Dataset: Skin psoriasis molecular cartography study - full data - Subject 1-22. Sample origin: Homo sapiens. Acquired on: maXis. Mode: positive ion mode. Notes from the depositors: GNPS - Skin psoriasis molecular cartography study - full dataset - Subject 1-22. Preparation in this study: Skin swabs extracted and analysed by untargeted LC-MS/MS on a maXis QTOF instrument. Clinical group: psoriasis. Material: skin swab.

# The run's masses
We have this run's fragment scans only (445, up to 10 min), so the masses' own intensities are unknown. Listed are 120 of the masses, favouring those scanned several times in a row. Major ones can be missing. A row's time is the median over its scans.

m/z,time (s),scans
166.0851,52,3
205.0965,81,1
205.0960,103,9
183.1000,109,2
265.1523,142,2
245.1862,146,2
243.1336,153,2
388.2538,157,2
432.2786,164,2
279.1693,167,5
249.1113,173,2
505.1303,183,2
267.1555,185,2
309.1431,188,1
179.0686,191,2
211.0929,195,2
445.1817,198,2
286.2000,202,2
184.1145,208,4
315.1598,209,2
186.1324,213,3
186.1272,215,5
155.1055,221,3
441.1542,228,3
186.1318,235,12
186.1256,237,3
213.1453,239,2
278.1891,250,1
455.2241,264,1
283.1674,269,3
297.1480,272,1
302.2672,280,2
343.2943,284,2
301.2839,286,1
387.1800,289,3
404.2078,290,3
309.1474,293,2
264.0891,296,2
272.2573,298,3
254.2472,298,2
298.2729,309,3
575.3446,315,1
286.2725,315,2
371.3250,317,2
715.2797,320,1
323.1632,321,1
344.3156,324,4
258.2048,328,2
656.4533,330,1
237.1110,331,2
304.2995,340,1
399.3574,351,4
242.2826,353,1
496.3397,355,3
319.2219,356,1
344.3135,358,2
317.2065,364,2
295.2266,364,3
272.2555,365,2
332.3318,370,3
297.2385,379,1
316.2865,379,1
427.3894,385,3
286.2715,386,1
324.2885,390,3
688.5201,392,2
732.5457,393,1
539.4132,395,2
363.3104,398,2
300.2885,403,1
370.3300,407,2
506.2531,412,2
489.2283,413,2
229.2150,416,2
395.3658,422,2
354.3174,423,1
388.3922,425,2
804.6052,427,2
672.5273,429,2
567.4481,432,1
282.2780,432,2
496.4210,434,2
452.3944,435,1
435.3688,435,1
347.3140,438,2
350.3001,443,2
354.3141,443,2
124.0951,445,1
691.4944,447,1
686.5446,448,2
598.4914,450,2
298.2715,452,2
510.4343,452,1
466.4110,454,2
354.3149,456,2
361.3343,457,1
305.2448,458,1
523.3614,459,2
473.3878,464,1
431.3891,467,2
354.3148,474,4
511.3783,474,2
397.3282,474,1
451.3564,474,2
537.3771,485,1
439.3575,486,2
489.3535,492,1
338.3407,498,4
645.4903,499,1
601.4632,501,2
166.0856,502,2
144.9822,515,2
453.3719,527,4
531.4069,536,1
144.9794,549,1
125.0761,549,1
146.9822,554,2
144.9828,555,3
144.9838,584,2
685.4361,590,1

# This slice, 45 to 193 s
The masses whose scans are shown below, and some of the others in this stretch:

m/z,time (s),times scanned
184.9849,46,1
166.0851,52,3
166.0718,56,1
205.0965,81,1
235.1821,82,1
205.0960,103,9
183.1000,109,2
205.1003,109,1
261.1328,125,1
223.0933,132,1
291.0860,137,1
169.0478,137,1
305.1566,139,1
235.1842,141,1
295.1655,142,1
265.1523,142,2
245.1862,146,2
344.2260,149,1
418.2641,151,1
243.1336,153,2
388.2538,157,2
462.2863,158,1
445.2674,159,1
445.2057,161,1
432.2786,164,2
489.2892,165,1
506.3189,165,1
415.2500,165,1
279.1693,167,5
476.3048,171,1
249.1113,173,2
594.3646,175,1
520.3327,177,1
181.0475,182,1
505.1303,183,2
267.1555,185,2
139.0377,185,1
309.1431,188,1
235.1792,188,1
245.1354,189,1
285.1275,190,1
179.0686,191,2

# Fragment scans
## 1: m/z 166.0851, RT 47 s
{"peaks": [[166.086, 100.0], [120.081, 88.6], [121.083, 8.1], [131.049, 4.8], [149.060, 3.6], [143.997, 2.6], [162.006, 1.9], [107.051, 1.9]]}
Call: Ion formula C9H12NO2+; adduct and structure open. Estimated probability 0.92.
Peak formulas, by exact mass: 120.081: C8H10N+ (CH2O2 lost) | 131.049: C9H7O+ (H2O + NH3 lost) | 149.060: C9H9O2+ (NH3 lost) | 166.086: C9H12NO2+ (precursor)

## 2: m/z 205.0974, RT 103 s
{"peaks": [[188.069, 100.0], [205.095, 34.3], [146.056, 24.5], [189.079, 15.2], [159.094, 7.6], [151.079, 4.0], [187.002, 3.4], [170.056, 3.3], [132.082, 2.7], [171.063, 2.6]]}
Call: Putatively Tryptophan (C11H12N2O2, [M+H]+): NC(Cc1c[nH]c2ccccc12)C(=O)O The isomer O=C(O)CNCc1c[nH]c2ccccc12 fits about as well. Compound class: Indoles and derivatives.
Peak formulas, by exact mass: 188.069: C11H10NO2+ (NH3 lost) | 205.095: C11H13N2O2+ (precursor)

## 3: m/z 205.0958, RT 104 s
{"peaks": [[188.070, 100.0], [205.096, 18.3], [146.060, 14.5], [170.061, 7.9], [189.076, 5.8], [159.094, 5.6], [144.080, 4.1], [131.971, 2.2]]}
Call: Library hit: Tryptophan; C11H12N2O2; [M+H]+; NC(Cc1c[nH]c2ccccc12)C(=O)O. Alternative with the same formula: O=C(O)CNCc1c[nH]c2ccccc12. Compound class: Organoheterocyclic compounds > Indoles and derivatives.
Peak formulas, by exact mass: 144.080: C10H10N+ (CH3NO2 lost) | 146.060: C9H8NO+ (C2H5NO lost) | 170.061: C11H8NO+ (H2O + NH3 lost) | 188.070: C11H10NO2+ (NH3 lost) | 205.096: C11H13N2O2+ (precursor)

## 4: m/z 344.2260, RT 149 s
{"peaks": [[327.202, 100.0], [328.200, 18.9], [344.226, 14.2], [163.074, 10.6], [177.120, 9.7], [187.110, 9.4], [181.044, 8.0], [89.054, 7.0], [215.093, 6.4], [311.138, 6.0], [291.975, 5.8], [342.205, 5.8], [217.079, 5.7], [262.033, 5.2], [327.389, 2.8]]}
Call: [M+NH4]+ of C14H30O8, probably heptaethylene glycol, OCCOCCOCCOCCOCCOCCOCCO. Estimated probability 0.87. Class: Organooxygen compounds. A better scan would help confirm this.
Structure candidates for C14H30O8 [M+NH4]+, most likely first: heptaethylene glycol, OCCOCCOCCOCCOCCOCCOCCO, p=0.87 | something else, p=0.13
Peak formulas, by exact mass: 187.110: C13H15O+ | 327.202: C14H31O8+ (NH3 lost) | 344.226: C14H34NO8+ (precursor)

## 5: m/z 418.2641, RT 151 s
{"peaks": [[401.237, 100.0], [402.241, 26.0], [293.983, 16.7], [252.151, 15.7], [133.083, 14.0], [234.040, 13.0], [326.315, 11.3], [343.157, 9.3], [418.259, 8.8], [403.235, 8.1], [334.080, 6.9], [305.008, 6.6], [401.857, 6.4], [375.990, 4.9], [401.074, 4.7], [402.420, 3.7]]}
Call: Ion C17H40NO10+, likely [M+NH4]+ of C17H36O10; structure open. Estimated probability 0.80. Class: Glycerolipids. A better scan would help confirm this.
Peak formulas, by exact mass: 401.237: C17H37O10+ (NH3 lost)

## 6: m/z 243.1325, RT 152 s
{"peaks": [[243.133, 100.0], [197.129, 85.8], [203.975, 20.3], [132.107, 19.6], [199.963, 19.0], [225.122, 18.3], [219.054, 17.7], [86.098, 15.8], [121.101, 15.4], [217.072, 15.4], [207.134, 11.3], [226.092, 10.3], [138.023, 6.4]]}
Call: Ion C11H19N2O4+, likely [M+H]+ of C11H18N2O4; structure open. Estimated probability 0.81. Class: Carboxylic acids and derivatives.
Structure candidates for C11H18N2O4 [M+H]+, most likely first: Pyroglutamylleucine, CC(C)CC(NC(=O)C1CCC(=O)N1)C(=O)O, p=0.37 | PyroglutamylIsoleucine, CCC(C)C(NC(=O)C1CCC(=O)N1)C(=O)O, p=0.25 | something else, p=0.38
Peak formulas, by exact mass: 86.098: C5H12N+ | 121.101: C9H13+ | 197.129: C10H17N2O2+ (CH2O2 lost) | 225.122: C11H17N2O3+ (H2O lost) | 243.133: C11H19N2O4+ (precursor)

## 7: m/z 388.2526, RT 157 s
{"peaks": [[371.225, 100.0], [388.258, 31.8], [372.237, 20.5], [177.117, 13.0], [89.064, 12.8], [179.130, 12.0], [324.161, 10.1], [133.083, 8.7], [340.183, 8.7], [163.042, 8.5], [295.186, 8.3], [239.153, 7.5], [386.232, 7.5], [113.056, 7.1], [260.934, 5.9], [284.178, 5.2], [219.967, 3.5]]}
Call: [M+NH4]+ of C16H34O9, probably Octaethylene glycol, OCCOCCOCCOCCOCCOCCOCCOCCO. Estimated probability 0.85. Class: Organooxygen compounds. A better scan would help confirm this.
Structure candidates for C16H34O9 [M+NH4]+, most likely first: Octaethylene glycol, OCCOCCOCCOCCOCCOCCOCCOCCO, p=0.85 | something else, p=0.15
Peak formulas, by exact mass: 179.130: C11H17NO+• | 371.225: C16H35O9+ (NH3 lost) | 388.258: C16H38NO9+ (precursor)

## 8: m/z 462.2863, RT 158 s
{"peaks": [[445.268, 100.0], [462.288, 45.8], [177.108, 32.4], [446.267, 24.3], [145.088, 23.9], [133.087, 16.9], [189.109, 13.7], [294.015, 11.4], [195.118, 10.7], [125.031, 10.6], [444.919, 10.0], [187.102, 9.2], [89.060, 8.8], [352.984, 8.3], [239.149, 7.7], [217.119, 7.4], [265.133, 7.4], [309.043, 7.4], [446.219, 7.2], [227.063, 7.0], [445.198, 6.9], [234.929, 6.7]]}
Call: By mass alone: 133.087 C6H13O3+, 89.060 C4H9O2+. Formula: undetermined. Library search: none.

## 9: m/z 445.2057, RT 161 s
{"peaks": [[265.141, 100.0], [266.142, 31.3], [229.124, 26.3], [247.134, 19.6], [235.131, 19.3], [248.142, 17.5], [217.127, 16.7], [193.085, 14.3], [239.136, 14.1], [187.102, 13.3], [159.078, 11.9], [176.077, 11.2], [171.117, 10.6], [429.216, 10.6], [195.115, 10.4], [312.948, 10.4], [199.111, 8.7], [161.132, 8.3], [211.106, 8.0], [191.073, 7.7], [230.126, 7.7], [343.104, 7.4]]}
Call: Tentatively dihydrophaseic acid 4-O-glucoside, CC(C=CC1(O)C2(C)COC1(C)CC(OC1OC(CO)C(O)C(O)C1O)C2)=CC(=O)O or a related isomer (C21H32O10, [M+H]+). Estimated probability 0.58.
Structure candidates for C21H32O10 [M+H]+, most likely first: dihydrophaseic acid 4-O-glucoside, CC(C=CC1(O)C2(C)COC1(C)CC(OC1OC(CO)C(O)C(O)C1O)C2)=CC(=O)O, p=0.47 | something else, p=0.53
Peak formulas, by exact mass: 161.132: C12H17+ | 171.117: C13H15+ | 193.085: C11H13O3+ | 195.115: C15H15+ | 199.111: C14H15O+ | 229.124: C15H17O2+ | 235.131: C14H19O3+ | 247.134: C15H19O3+ | 248.142: C15H20O3+• | 265.141: C15H21O4+ | 343.104: C15H19O9+

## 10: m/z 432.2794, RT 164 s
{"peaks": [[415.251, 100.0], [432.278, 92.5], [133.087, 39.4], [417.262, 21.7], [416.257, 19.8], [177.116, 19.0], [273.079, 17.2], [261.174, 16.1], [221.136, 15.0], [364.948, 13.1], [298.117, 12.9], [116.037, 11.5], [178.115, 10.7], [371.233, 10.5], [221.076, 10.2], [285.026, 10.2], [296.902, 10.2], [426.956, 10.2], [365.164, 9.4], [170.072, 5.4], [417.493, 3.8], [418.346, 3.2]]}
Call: Ion formula probably C18H42NO10+. A better scan would help confirm this.

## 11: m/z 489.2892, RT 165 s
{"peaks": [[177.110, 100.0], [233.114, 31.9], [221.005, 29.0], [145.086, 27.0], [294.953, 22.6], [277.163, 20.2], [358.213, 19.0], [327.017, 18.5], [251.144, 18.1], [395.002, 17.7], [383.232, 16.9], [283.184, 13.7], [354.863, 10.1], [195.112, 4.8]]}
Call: Ion formula probably C21H45O12+. A better scan would help confirm this. Much of the strong signal is not assigned to this ion.

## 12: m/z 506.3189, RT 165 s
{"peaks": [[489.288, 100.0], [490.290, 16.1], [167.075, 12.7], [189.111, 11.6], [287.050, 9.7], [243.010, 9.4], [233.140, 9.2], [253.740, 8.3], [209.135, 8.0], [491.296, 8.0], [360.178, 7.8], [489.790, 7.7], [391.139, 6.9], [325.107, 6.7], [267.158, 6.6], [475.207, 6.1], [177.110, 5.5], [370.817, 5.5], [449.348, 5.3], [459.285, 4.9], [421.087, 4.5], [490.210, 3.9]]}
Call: Ion C21H48NO12+, likely [M+NH4]+ of C21H44O12; structure open. Estimated probability 0.88. Class: Glycerolipids. A better scan would help confirm this.
Peak formulas, by exact mass: 189.111: C9H17O4+ | 233.140: C11H21O5+ | 267.158: C15H23O4+ | 489.288: C21H45O12+ (NH3 lost)

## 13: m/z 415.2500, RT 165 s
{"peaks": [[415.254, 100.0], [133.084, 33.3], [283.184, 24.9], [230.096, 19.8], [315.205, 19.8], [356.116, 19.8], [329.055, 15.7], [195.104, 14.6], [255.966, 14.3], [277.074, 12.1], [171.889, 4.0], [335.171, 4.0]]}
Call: Ion formula C18H39O10+; adduct and structure open. A better scan would help confirm this. Much of the strong signal is not assigned to this ion.

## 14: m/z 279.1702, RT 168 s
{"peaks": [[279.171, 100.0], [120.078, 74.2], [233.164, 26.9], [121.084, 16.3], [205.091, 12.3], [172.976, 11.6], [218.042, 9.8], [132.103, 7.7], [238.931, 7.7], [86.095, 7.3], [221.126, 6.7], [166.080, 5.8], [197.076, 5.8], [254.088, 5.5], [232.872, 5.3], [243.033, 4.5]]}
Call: Likely H-Leu-Phe-OH, CC(C)CC(N)C(=O)NC(Cc1ccccc1)C(=O)O or a close isomer (C15H22N2O3, [M+H]+). Estimated probability 0.80. Class: Carboxylic acids and derivatives. A better scan would help confirm this.
Structure candidates for C15H22N2O3 [M+H]+, most likely first: H-Leu-Phe-OH, CC(C)CC(N)C(=O)NC(Cc1ccccc1)C(=O)O, p=0.31 | H-Ile-Phe, CCC(C)C(N)C(=O)NC(Cc1ccccc1)C(=O)O, p=0.12 | 2-(2-aminohexanoylamino)-3-phenylpropanoic acid, CCCCC(N)C(=O)NC(Cc1ccccc1)C(=O)O, p=0.05 | H-Phe-Leu-OH, CC(C)CC(NC(=O)C(N)Cc1ccccc1)C(=O)O, p=0.04 | something else, p=0.48
Peak formulas, by exact mass: 233.164: C14H21N2O+ (CH2O2 lost) | 279.171: C15H23N2O3+ (precursor)

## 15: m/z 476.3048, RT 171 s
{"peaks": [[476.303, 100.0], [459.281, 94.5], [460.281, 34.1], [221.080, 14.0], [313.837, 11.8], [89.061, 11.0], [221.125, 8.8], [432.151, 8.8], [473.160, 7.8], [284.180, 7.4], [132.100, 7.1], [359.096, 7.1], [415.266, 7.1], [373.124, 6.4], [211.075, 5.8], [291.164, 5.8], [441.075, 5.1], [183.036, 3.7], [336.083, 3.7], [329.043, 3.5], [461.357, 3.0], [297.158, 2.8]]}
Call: [M+NH4]+ of C20H42O11, probably decaethylene glycol, OCCOCCOCCOCCOCCOCCOCCOCCOCCOCCO. A better scan would help confirm this. Estimated probability 0.78.
Structure candidates for C20H42O11 [M+NH4]+, most likely first: decaethylene glycol, OCCOCCOCCOCCOCCOCCOCCOCCOCCOCCO, p=0.78 | something else, p=0.22
Peak formulas, by exact mass: 211.075: C14H11O2+ | 221.080: C12H13O4+ | 459.281: C20H43O11+ (NH3 lost) | 476.303: C20H46NO11+ (precursor)

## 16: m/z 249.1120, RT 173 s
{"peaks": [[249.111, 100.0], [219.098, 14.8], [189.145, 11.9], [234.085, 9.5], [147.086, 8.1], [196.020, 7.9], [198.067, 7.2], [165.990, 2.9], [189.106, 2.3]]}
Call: Ion formula probably C14H17O4+. A better scan would help confirm this.

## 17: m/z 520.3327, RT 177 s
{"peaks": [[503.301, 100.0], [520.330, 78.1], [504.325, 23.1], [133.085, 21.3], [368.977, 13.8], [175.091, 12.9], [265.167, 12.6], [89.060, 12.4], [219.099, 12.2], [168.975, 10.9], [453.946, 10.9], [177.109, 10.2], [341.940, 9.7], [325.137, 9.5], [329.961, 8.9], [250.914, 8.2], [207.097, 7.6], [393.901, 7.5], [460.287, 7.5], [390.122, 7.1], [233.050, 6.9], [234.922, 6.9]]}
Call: Ion formula probably C22H50NO12+. A better scan would help confirm this.

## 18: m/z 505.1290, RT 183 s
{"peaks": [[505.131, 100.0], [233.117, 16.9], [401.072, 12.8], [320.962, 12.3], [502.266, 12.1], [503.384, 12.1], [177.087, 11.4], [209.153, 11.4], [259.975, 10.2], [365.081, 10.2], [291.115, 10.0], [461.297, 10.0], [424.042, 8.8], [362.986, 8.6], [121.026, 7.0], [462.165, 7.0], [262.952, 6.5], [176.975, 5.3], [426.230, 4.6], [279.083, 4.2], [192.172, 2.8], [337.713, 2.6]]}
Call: Ion formula probably C22H26NaO12+. A better scan would help confirm this.

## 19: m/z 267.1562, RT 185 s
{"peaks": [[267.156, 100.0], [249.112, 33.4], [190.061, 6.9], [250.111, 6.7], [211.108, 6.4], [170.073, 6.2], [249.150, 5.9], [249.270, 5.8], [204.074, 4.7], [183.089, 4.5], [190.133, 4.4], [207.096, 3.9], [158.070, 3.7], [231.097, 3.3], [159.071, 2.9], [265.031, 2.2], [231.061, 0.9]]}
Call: Ion formula probably C13H24NaO4+. A better scan would help confirm this.

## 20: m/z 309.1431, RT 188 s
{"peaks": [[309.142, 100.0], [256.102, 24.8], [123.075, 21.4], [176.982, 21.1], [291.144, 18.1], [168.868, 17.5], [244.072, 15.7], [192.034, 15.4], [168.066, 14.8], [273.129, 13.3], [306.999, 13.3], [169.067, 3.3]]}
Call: Ion formula probably C15H21N2O5+. A better scan would help confirm this.

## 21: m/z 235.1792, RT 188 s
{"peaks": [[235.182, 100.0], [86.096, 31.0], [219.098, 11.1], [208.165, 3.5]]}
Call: Ion C14H23N2O+, likely [M+H]+ of C14H22N2O; structure open. Estimated probability 0.84.
Peak formulas, by exact mass: 86.096: C5H12N+ | 235.182: C14H23N2O+ (precursor)

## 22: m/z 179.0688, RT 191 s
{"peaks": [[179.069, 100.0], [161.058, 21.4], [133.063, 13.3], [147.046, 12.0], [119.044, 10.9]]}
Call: Ion formula probably C10H11O3+. A better scan would help confirm this.

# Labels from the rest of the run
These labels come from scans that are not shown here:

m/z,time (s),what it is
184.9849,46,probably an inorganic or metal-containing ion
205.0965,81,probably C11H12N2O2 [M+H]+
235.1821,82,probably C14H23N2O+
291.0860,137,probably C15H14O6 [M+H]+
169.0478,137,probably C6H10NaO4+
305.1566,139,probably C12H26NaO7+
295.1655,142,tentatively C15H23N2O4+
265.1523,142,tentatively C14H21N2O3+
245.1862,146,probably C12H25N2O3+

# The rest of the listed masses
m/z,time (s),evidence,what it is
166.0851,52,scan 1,C9H12NO2+
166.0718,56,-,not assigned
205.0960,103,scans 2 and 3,"putatively Tryptophan or an isomer, C11H12N2O2 [M+H]+"
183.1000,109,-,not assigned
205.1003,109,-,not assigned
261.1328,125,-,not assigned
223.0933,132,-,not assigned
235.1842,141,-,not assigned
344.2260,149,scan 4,"likely heptaethylene glycol, C14H30O8 [M+NH4]+, usually a lab contaminant"
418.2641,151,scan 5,probably C17H36O10 [M+NH4]+
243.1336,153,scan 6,probably C11H18N2O4 [M+H]+
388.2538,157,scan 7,"likely Octaethylene glycol, C16H34O9 [M+NH4]+, usually a lab contaminant"
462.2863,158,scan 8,not assigned
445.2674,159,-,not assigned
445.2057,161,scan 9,"tentatively dihydrophaseic acid 4-O-glucoside or an isomer, C21H32O10 [M+H]+"
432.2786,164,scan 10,"tentatively C18H42NO10+, in a PEG-type series, so probably a contaminant"
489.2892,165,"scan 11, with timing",probably [M+H]+ of the molecule that gives 506.3189 (C21H44O12)
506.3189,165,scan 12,probably C21H44O12 [M+NH4]+
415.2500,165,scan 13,probably C18H39O10+ (the spectrum may be mixed)
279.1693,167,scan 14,"likely H-Leu-Phe-OH or an isomer, C15H22N2O3 [M+H]+"
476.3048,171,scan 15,"likely decaethylene glycol, C20H42O11 [M+NH4]+, usually a lab contaminant"
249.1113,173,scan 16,tentatively C14H17O4+
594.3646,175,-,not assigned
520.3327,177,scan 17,"tentatively C22H50NO12+, in a PEG-type series, so probably a contaminant"
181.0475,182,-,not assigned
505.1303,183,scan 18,tentatively C22H26NaO12+
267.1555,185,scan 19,tentatively C13H24NaO4+
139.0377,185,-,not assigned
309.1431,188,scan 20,tentatively C15H21N2O5+
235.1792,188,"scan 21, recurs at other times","probably C14H22N2O [M+H]+ (perhaps background, or a peak's tail)"
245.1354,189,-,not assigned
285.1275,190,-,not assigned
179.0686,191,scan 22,tentatively C10H11O3+

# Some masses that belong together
- At 165 s, 2 masses probably come from one molecule, C21H44O12: 506.3189 [M+NH4]+ and 489.2892 [M+H]+.